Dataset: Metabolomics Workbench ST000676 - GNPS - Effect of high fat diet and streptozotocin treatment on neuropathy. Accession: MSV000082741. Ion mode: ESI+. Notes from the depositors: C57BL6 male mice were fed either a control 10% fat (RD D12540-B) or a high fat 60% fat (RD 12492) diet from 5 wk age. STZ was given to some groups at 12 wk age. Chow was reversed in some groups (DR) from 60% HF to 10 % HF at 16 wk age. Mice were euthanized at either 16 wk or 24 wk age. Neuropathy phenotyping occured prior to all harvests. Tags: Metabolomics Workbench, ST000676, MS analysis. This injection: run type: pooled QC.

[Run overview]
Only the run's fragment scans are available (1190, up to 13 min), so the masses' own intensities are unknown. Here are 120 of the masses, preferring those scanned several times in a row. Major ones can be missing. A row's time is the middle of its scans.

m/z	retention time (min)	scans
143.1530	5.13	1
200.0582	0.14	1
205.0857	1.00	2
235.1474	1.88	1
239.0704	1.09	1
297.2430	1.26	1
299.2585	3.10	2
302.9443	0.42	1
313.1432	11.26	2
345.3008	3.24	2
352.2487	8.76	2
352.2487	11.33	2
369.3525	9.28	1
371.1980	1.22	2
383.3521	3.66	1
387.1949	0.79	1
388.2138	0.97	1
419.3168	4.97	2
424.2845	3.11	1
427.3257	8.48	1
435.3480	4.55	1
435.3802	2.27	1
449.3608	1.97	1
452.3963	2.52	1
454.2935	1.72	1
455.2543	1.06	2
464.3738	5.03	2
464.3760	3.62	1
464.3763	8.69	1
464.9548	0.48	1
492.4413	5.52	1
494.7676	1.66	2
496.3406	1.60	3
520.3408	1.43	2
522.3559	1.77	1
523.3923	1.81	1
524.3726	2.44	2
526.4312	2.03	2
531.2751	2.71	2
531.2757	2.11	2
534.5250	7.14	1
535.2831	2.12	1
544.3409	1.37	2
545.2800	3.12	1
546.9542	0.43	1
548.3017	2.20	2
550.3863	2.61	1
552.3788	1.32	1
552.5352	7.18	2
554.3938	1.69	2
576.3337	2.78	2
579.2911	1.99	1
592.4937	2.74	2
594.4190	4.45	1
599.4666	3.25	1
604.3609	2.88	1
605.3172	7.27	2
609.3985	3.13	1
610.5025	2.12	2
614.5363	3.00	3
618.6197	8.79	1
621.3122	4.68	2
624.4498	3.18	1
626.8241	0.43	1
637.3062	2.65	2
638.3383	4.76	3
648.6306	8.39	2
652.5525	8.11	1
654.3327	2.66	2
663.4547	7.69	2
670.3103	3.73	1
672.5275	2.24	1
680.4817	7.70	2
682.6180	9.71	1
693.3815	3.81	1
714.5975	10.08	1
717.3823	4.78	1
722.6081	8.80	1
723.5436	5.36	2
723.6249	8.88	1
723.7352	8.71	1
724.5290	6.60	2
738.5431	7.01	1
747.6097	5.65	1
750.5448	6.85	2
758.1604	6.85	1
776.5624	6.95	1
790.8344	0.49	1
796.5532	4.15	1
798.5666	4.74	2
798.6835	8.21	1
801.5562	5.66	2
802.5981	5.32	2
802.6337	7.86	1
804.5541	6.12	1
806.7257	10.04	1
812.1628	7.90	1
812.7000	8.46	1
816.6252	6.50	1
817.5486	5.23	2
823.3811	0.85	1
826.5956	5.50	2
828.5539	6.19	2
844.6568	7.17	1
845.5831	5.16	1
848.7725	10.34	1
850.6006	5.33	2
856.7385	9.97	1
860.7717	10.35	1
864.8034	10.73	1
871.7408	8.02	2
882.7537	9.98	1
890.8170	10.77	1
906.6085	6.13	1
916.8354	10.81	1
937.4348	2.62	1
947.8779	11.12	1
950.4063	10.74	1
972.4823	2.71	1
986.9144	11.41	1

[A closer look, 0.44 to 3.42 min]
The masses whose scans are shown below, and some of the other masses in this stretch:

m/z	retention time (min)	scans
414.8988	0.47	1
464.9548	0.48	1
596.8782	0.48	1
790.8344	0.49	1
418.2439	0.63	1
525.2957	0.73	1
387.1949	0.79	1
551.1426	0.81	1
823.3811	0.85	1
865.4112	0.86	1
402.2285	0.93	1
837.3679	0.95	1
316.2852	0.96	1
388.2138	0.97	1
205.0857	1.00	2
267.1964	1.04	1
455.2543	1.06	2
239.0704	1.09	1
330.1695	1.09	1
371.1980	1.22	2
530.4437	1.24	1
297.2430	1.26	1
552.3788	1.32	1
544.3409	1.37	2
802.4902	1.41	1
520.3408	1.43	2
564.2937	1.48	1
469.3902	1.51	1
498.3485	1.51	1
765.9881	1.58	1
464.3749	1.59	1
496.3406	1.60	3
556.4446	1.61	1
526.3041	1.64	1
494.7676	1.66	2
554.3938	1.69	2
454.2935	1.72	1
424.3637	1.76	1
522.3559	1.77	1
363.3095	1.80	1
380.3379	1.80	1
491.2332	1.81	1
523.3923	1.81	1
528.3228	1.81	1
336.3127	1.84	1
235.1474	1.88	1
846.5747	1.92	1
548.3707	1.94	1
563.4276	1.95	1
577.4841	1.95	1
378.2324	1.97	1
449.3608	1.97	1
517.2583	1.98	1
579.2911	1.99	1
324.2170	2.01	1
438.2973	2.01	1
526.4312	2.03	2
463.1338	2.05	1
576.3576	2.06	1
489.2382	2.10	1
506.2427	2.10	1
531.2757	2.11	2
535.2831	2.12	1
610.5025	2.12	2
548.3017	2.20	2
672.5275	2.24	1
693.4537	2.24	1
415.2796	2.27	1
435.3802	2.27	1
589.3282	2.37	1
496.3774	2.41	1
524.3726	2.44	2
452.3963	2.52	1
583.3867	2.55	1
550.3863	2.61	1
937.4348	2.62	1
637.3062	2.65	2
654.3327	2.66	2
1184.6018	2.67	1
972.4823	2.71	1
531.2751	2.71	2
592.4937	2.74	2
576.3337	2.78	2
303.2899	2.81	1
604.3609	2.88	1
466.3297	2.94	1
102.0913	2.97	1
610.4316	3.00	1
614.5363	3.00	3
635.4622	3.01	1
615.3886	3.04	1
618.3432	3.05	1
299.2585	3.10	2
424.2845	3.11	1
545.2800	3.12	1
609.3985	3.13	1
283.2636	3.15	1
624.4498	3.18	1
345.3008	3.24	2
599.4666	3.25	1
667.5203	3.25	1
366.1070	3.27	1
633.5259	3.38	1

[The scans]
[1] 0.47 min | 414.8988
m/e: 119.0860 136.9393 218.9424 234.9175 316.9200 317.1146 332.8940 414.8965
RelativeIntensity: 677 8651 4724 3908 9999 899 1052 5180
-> Likely inorganic or metal-containing ion. Confidence 0.80.

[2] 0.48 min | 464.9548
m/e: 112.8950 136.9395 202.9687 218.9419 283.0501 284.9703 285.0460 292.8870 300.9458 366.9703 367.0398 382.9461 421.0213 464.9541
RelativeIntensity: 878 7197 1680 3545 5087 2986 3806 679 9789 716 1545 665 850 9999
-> Likely inorganic or metal-containing ion. Confidence 0.80.

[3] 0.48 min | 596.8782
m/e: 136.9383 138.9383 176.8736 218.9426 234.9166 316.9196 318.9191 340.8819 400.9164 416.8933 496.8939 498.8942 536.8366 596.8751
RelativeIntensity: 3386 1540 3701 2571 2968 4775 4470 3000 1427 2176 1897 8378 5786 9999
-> Likely inorganic or metal-containing ion. Confidence 0.80.

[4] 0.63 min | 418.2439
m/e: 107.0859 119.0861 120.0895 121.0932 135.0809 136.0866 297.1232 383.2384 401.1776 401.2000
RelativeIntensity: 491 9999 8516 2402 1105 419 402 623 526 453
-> [M+NH4]+ of C20H32O8; best candidate, uncertain: (AA-BD)2 cylic, O=C1CCCCC(=O)OCCCCOC(=O)CCCCC(=O)OCCCCO1. This scan alone may not settle the call. Confidence 0.63.
Peaks: 107.0859: C8H11+ | 119.0861: C9H11+ | 135.0809: C9H11O+
Candidates for C20H32O8 [M+NH4]+, with the chance of each: (AA-BD)2 cylic, O=C1CCCCC(=O)OCCCCOC(=O)CCCCC(=O)OCCCCO1 63% | something else 37%

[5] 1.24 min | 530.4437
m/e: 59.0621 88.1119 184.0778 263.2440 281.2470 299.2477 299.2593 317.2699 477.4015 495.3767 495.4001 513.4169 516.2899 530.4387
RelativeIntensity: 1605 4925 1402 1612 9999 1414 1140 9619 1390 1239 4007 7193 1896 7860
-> Ion formula probably C30H60NO6+. Confidence 0.77.
Peaks: 281.2470: C18H33O2+ | 299.2593: C18H35O3+ | 317.2699: C18H37O4+ | 513.4169: C30H57O6+ (loss of NH3) | 530.4387: precursor

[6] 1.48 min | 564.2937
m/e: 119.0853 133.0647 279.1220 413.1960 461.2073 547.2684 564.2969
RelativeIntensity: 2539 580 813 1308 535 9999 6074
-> Ion formula probably C33H42NO7+. Confidence 0.57.
Peaks: 119.0853: C9H11+ | 133.0647: C9H9O+ | 279.1220: C15H19O5+ | 413.1960: C24H29O6+ | 547.2684: C33H39O7+ (loss of NH3) | 564.2969: precursor

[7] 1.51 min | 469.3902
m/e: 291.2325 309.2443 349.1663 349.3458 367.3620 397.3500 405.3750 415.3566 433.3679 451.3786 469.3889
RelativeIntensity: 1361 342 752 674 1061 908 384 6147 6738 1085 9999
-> Ion C28H53O5+, likely [M+H]+ of C28H52O5; structure open. Confidence 0.87.
Peaks: 309.2443: C19H33O3+ | 349.3458: C24H45O+ | 405.3750: C27H49O2+ (loss of CH2O2 + H2O) | 415.3566: C28H47O2+ (loss of 3 H2O) | 433.3679: C28H49O3+ (loss of 2 H2O) | 451.3786: C28H51O4+ (loss of H2O) | 469.3889: precursor

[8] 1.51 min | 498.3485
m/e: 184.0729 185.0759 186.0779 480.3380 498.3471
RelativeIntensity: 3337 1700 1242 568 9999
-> Ion formula probably C24H51NO7P+. What was isolated is the M+2 isotope of that ion.

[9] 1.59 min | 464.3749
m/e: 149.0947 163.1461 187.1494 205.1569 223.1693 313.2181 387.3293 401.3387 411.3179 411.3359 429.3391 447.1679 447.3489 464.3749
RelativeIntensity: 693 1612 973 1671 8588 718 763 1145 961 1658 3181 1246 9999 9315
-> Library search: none. Candidate ion formulas, none certain: C28H50NO4+ 0.88. If C28H50NO4+: assigned product ions: 447.3489 C28H47O4+, 429.3391 C28H45O3+, 223.1693 C14H23O2+. Neutral losses: NH3 to 447.3489, H2O + NH3 to 429.3391.

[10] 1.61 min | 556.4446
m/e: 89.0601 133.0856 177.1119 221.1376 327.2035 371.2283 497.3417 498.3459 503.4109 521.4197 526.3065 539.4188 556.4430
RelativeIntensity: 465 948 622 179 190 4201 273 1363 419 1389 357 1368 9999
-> Tentatively Octaethylene glycol monododecyl ether, CCCCCCCCCCCCOCCOCCOCCOCCOCCOCCOCCOCCO or a related isomer (C28H58O9, [M+NH4]+). Confidence 0.60. Likely class: Organooxygen compounds.
Peaks: 89.0601: C4H9O2+ | 133.0856: C6H13O3+ | 177.1119: C8H17O4+ | 221.1376: C10H21O5+ | 327.2035: C14H31O8+ | 371.2283: C16H35O9+ | 539.4188: C28H59O9+ (loss of NH3) | 556.4430: precursor

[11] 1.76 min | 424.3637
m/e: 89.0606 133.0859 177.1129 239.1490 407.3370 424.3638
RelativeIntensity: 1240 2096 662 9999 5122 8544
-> Likely Laureth-5, CCCCCCCCCCCCOCCOCCOCCOCCOCCO or a close isomer (C22H46O6, [M+NH4]+). Confidence 0.78. Likely class: Organooxygen compounds.
Peaks: 239.1490: C10H23O6+ | 407.3370: C22H47O6+ (loss of NH3) | 424.3638: precursor

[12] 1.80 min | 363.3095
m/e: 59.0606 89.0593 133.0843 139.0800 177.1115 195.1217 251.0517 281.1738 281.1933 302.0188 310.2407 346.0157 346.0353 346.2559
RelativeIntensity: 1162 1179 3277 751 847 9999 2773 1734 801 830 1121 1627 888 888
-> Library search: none. Formula: undetermined. By mass alone: 89.0593 C4H9O2+, 59.0606 C2H7N2+.

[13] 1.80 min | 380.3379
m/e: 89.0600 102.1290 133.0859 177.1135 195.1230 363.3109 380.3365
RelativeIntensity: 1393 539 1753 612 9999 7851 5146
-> Likely 3,6,9,12-Tetraoxatetracosan-1-ol, CCCCCCCCCCCCOCCOCCOCCOCCO or a close isomer (C20H42O5, [M+NH4]+). Confidence 0.79.
Peaks: 195.1230: C8H19O5+ | 363.3109: C20H43O5+ (loss of NH3) | 380.3365: precursor

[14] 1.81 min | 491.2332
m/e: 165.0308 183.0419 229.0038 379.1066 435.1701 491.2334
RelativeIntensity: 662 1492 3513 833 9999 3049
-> Ion formula probably C23H41O7P2+. Confidence 0.59.
Peaks: 165.0308: C5H10O4P+ | 229.0038: C5H11O6P2+ | 379.1066: C15H25O7P2+ | 435.1701: C19H33O7P2+ (loss of C4H8) | 491.2334: precursor

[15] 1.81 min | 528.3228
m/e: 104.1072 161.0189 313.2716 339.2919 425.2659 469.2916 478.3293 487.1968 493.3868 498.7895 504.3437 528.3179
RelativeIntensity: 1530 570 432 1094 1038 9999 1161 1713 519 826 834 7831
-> A weak lead: LPS 18:0, C24H48NO9P, [M+H]+. What was isolated is the M+2 isotope of that ion. Confidence 0.52.

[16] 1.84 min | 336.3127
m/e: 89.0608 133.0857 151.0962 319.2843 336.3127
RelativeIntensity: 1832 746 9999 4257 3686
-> Likely Triethylene Glycol Monododecyl Ether, CCCCCCCCCCCCOCCOCCOCCO or a close isomer (C18H38O4, [M+NH4]+). Confidence 0.80.
Peaks: 151.0962: C6H15O4+ | 319.2843: C18H39O4+ (loss of NH3) | 336.3127: precursor

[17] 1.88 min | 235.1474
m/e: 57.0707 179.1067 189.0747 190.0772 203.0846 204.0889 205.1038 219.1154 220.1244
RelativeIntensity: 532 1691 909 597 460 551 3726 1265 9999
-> Ion formula probably C18H19+. May be an in-source fragment. Confidence 0.87.
Peaks: 57.0707: C4H9+ | 220.1244: C17H16+•

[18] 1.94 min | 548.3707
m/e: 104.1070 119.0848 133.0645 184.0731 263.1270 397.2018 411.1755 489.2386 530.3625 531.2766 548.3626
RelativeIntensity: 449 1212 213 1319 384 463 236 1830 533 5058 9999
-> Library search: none. Formula: undetermined. By mass alone: 119.0848 C9H11+, 104.1070 C5H14NO+.

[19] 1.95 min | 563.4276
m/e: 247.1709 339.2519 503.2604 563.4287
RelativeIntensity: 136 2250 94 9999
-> Ion formula probably C32H60NaO6+. This ion alone may not settle the call. Confidence 0.76.

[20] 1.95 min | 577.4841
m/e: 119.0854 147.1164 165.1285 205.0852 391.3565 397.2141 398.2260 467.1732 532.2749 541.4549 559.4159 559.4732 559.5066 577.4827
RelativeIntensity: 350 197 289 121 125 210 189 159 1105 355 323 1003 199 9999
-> Ion C36H65O5+, likely [M+H]+ of C36H64O5; structure open.

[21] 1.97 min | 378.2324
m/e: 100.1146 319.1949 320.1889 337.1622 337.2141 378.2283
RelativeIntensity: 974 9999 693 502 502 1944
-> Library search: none. Formula: undetermined.

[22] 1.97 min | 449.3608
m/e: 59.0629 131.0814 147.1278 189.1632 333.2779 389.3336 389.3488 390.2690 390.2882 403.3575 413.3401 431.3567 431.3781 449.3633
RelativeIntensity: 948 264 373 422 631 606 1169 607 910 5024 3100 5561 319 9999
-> Ion formula probably C28H49O4+. This ion alone may not settle the call.

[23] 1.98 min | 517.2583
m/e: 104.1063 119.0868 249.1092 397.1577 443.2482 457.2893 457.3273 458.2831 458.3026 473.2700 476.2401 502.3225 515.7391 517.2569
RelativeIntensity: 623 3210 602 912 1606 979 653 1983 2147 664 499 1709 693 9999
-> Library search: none. Formula: undetermined. Neutral losses: CO2 to 473.2700. By mass alone: 104.1063 C5H14NO+.

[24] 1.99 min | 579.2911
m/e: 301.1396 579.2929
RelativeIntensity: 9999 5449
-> Ion formula C32H44NaO8+; adduct and structure open. This scan alone may not settle the call.

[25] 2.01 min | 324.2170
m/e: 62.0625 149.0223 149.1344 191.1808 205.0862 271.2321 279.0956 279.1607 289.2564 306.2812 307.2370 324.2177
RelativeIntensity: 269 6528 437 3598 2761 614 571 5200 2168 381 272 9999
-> Ion formula probably C18H30NO4+.

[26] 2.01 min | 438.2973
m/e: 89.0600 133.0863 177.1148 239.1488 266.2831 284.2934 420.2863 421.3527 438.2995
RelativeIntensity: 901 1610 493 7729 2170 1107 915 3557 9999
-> Ion formula probably C21H45NO6P+.

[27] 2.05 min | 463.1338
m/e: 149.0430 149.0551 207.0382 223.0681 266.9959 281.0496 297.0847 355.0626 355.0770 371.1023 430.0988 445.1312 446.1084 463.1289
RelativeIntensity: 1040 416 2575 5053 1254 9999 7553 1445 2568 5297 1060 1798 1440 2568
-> Likely siloxane background ion. Confidence 0.95.

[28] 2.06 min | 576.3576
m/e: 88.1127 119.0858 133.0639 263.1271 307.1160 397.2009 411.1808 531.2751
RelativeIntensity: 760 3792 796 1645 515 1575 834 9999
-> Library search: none. Formula: undetermined. By mass alone: 119.0858 C9H11+, 88.1127 C5H14N+.

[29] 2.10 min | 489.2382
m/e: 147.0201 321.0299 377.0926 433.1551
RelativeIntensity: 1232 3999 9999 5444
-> Ion formula probably C22H43KO7P+. This ion alone may not settle the call. Much of the strong signal is not assigned to this ion.

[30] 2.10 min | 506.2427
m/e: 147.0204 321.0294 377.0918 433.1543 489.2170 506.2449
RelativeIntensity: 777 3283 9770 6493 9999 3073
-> Ion C23H42NO7P2+, likely [M+NH4]+ of C23H38O7P2; structure open. Confidence 0.81.
Peaks: 147.0204: C5H8O3P+ | 321.0294: C11H15O7P2+ | 377.0918: C15H23O7P2+ | 433.1543: C19H31O7P2+ (loss of C4H11N) | 489.2170: C23H39O7P2+ (loss of NH3) | 506.2449: precursor
Candidates for C23H38O7P2 [M+NH4]+, with the chance of each: CC(C)(C)c1cc(C(C)(C)C)c(OP2OCC3(CO2)COP(=O)(O)OC3)c(C(C)(C)C)c1 (in silico) 18% | something else 82%

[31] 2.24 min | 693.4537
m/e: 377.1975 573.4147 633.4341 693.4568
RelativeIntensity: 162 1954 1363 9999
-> Ion formula probably C34H70KO11+. This ion alone may not settle the call. Confidence 0.57.
Peaks: 573.4147: C30H62KO7+ | 633.4341: C32H66KO9+ (loss of C2H4O2) | 693.4568: precursor

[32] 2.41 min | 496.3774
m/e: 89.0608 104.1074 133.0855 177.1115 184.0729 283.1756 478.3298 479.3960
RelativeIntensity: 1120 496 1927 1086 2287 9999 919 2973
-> Ion formula probably C25H55NO6P+.

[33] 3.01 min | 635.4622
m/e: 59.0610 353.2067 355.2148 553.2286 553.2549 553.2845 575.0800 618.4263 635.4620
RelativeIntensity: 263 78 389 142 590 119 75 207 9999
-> Ion formula probably C36H68KO6+. This ion alone may not settle the call.

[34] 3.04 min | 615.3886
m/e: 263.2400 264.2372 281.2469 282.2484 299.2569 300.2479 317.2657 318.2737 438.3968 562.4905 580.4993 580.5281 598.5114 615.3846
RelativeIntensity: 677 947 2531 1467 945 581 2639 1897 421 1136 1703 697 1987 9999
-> Ion formula C34H56NaO8+; adduct and structure open. This ion alone may not settle the call.

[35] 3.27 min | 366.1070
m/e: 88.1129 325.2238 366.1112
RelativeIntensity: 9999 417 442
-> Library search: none. Candidate ion formulas, none certain: C18H25BrNO2+ 0.26. By mass alone: 88.1129 C5H14N+.

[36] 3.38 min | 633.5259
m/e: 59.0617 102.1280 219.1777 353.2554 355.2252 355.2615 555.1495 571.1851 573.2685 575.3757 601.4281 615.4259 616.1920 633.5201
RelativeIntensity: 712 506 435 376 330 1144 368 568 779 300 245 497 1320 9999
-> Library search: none. Formula: undetermined. By mass alone: 102.1280 C6H16N+.

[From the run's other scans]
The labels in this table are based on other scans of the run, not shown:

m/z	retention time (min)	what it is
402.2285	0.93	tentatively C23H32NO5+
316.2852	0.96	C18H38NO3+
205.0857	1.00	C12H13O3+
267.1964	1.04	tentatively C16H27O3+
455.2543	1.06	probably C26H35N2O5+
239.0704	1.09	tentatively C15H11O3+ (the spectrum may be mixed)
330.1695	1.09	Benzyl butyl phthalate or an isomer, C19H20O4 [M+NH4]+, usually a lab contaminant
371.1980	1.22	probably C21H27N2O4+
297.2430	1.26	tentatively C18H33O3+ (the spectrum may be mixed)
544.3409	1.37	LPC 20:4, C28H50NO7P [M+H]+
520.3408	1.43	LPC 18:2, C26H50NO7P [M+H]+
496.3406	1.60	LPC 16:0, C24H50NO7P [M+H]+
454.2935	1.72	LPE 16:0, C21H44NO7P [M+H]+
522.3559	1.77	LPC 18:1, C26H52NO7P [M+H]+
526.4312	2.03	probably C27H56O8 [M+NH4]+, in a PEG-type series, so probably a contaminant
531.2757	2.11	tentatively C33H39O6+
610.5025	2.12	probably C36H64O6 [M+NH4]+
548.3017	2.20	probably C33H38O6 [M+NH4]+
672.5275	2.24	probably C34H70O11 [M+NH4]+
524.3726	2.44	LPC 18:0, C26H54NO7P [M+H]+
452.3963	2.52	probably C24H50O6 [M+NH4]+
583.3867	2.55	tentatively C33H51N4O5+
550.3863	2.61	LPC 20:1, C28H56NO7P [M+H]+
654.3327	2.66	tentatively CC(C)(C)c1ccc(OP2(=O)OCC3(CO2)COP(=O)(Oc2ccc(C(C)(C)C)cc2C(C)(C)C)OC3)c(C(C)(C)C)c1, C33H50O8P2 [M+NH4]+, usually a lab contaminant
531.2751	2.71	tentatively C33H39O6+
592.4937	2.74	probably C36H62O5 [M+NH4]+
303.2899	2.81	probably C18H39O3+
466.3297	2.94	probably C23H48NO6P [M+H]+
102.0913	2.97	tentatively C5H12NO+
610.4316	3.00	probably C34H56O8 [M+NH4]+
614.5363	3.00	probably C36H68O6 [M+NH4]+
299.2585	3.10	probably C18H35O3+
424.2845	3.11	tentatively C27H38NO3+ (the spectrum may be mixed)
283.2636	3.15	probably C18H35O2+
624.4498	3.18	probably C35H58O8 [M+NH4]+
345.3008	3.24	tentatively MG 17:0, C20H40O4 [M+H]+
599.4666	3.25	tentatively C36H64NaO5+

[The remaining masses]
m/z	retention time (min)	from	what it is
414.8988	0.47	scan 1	probably an inorganic or metal-containing ion
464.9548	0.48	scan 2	probably an inorganic or metal-containing ion
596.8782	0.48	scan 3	probably an inorganic or metal-containing ion
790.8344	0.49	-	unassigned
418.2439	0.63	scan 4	tentatively (AA-BD)2 cylic, C20H32O8 [M+NH4]+, usually a lab contaminant
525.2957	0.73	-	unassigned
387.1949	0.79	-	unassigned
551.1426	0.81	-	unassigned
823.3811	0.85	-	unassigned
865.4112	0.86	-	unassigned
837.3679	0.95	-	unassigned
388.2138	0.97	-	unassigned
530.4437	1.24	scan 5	tentatively C30H60NO6+
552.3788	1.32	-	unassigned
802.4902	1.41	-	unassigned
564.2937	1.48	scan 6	tentatively C33H42NO7+
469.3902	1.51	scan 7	probably C28H52O5 [M+H]+
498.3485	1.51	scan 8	perhaps an isotope peak of C24H51NO7P+
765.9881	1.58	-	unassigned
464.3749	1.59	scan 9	unassigned
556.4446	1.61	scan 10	tentatively Octaethylene glycol monododecyl ether or an isomer, C28H58O9 [M+NH4]+, usually a lab contaminant
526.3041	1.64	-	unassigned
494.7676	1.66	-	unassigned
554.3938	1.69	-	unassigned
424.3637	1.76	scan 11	likely Laureth-5 or an isomer, C22H46O6 [M+NH4]+, usually a lab contaminant
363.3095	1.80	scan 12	unassigned
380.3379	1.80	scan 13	likely 3,6,9,12-Tetraoxatetracosan-1-ol or an isomer, C20H42O5 [M+NH4]+, usually a lab contaminant
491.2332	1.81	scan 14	tentatively C23H41O7P2+
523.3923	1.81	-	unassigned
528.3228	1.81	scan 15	perhaps an isotope peak of C24H49NO9P+
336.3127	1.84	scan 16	likely Triethylene Glycol Monododecyl Ether or an isomer, C18H38O4 [M+NH4]+, usually a lab contaminant
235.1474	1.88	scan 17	tentatively C18H19+
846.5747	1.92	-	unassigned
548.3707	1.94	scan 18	unassigned
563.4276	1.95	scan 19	tentatively C32H60NaO6+
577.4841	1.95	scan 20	probably C36H64O5 [M+H]+
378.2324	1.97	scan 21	unassigned
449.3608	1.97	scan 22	tentatively C28H49O4+
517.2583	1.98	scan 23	unassigned
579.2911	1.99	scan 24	probably C32H44NaO8+
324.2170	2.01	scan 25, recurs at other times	tentatively C18H30NO4+ (perhaps background, or a peak's tail)
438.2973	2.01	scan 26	tentatively C21H45NO6P+
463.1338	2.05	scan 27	probably a siloxane background ion
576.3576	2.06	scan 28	unassigned
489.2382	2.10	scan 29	tentatively C22H43KO7P+ (the spectrum may be mixed)
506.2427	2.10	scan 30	probably C23H38O7P2 [M+NH4]+
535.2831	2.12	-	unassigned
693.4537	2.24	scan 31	tentatively C34H70KO11+
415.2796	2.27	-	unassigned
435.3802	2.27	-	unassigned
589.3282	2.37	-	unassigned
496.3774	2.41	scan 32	tentatively C25H55NO6P+
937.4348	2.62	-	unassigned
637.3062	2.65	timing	probably [M+H]+ of the molecule that gives 654.3327 (C33H50O8P2), usually a lab contaminant
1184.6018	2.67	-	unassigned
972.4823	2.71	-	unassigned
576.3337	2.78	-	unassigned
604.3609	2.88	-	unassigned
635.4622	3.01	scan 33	tentatively C36H68KO6+
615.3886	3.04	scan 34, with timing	probably [M+Na]+ of the molecule that gives 610.4316 (C34H56O8)
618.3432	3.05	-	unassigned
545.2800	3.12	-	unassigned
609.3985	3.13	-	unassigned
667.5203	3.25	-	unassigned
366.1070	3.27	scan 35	unassigned
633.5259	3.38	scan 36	unassigned

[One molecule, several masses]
- At 2.66 min, 2 masses probably come from one molecule, tentatively CC(C)(C)c1ccc(OP2(=O)OCC3(CO2)COP(=O)(Oc2ccc(C(C)(C)C)cc2C(C)(C)C)OC3)c(C(C)(C)C)c1 (C33H50O8P2), usually a lab contaminant: 654.3327 [M+NH4]+ and 637.3062 [M+H]+.
- At 3.00 min, 2 masses probably come from one molecule, C34H56O8: 610.4316 [M+NH4]+ and 615.3886 [M+Na]+.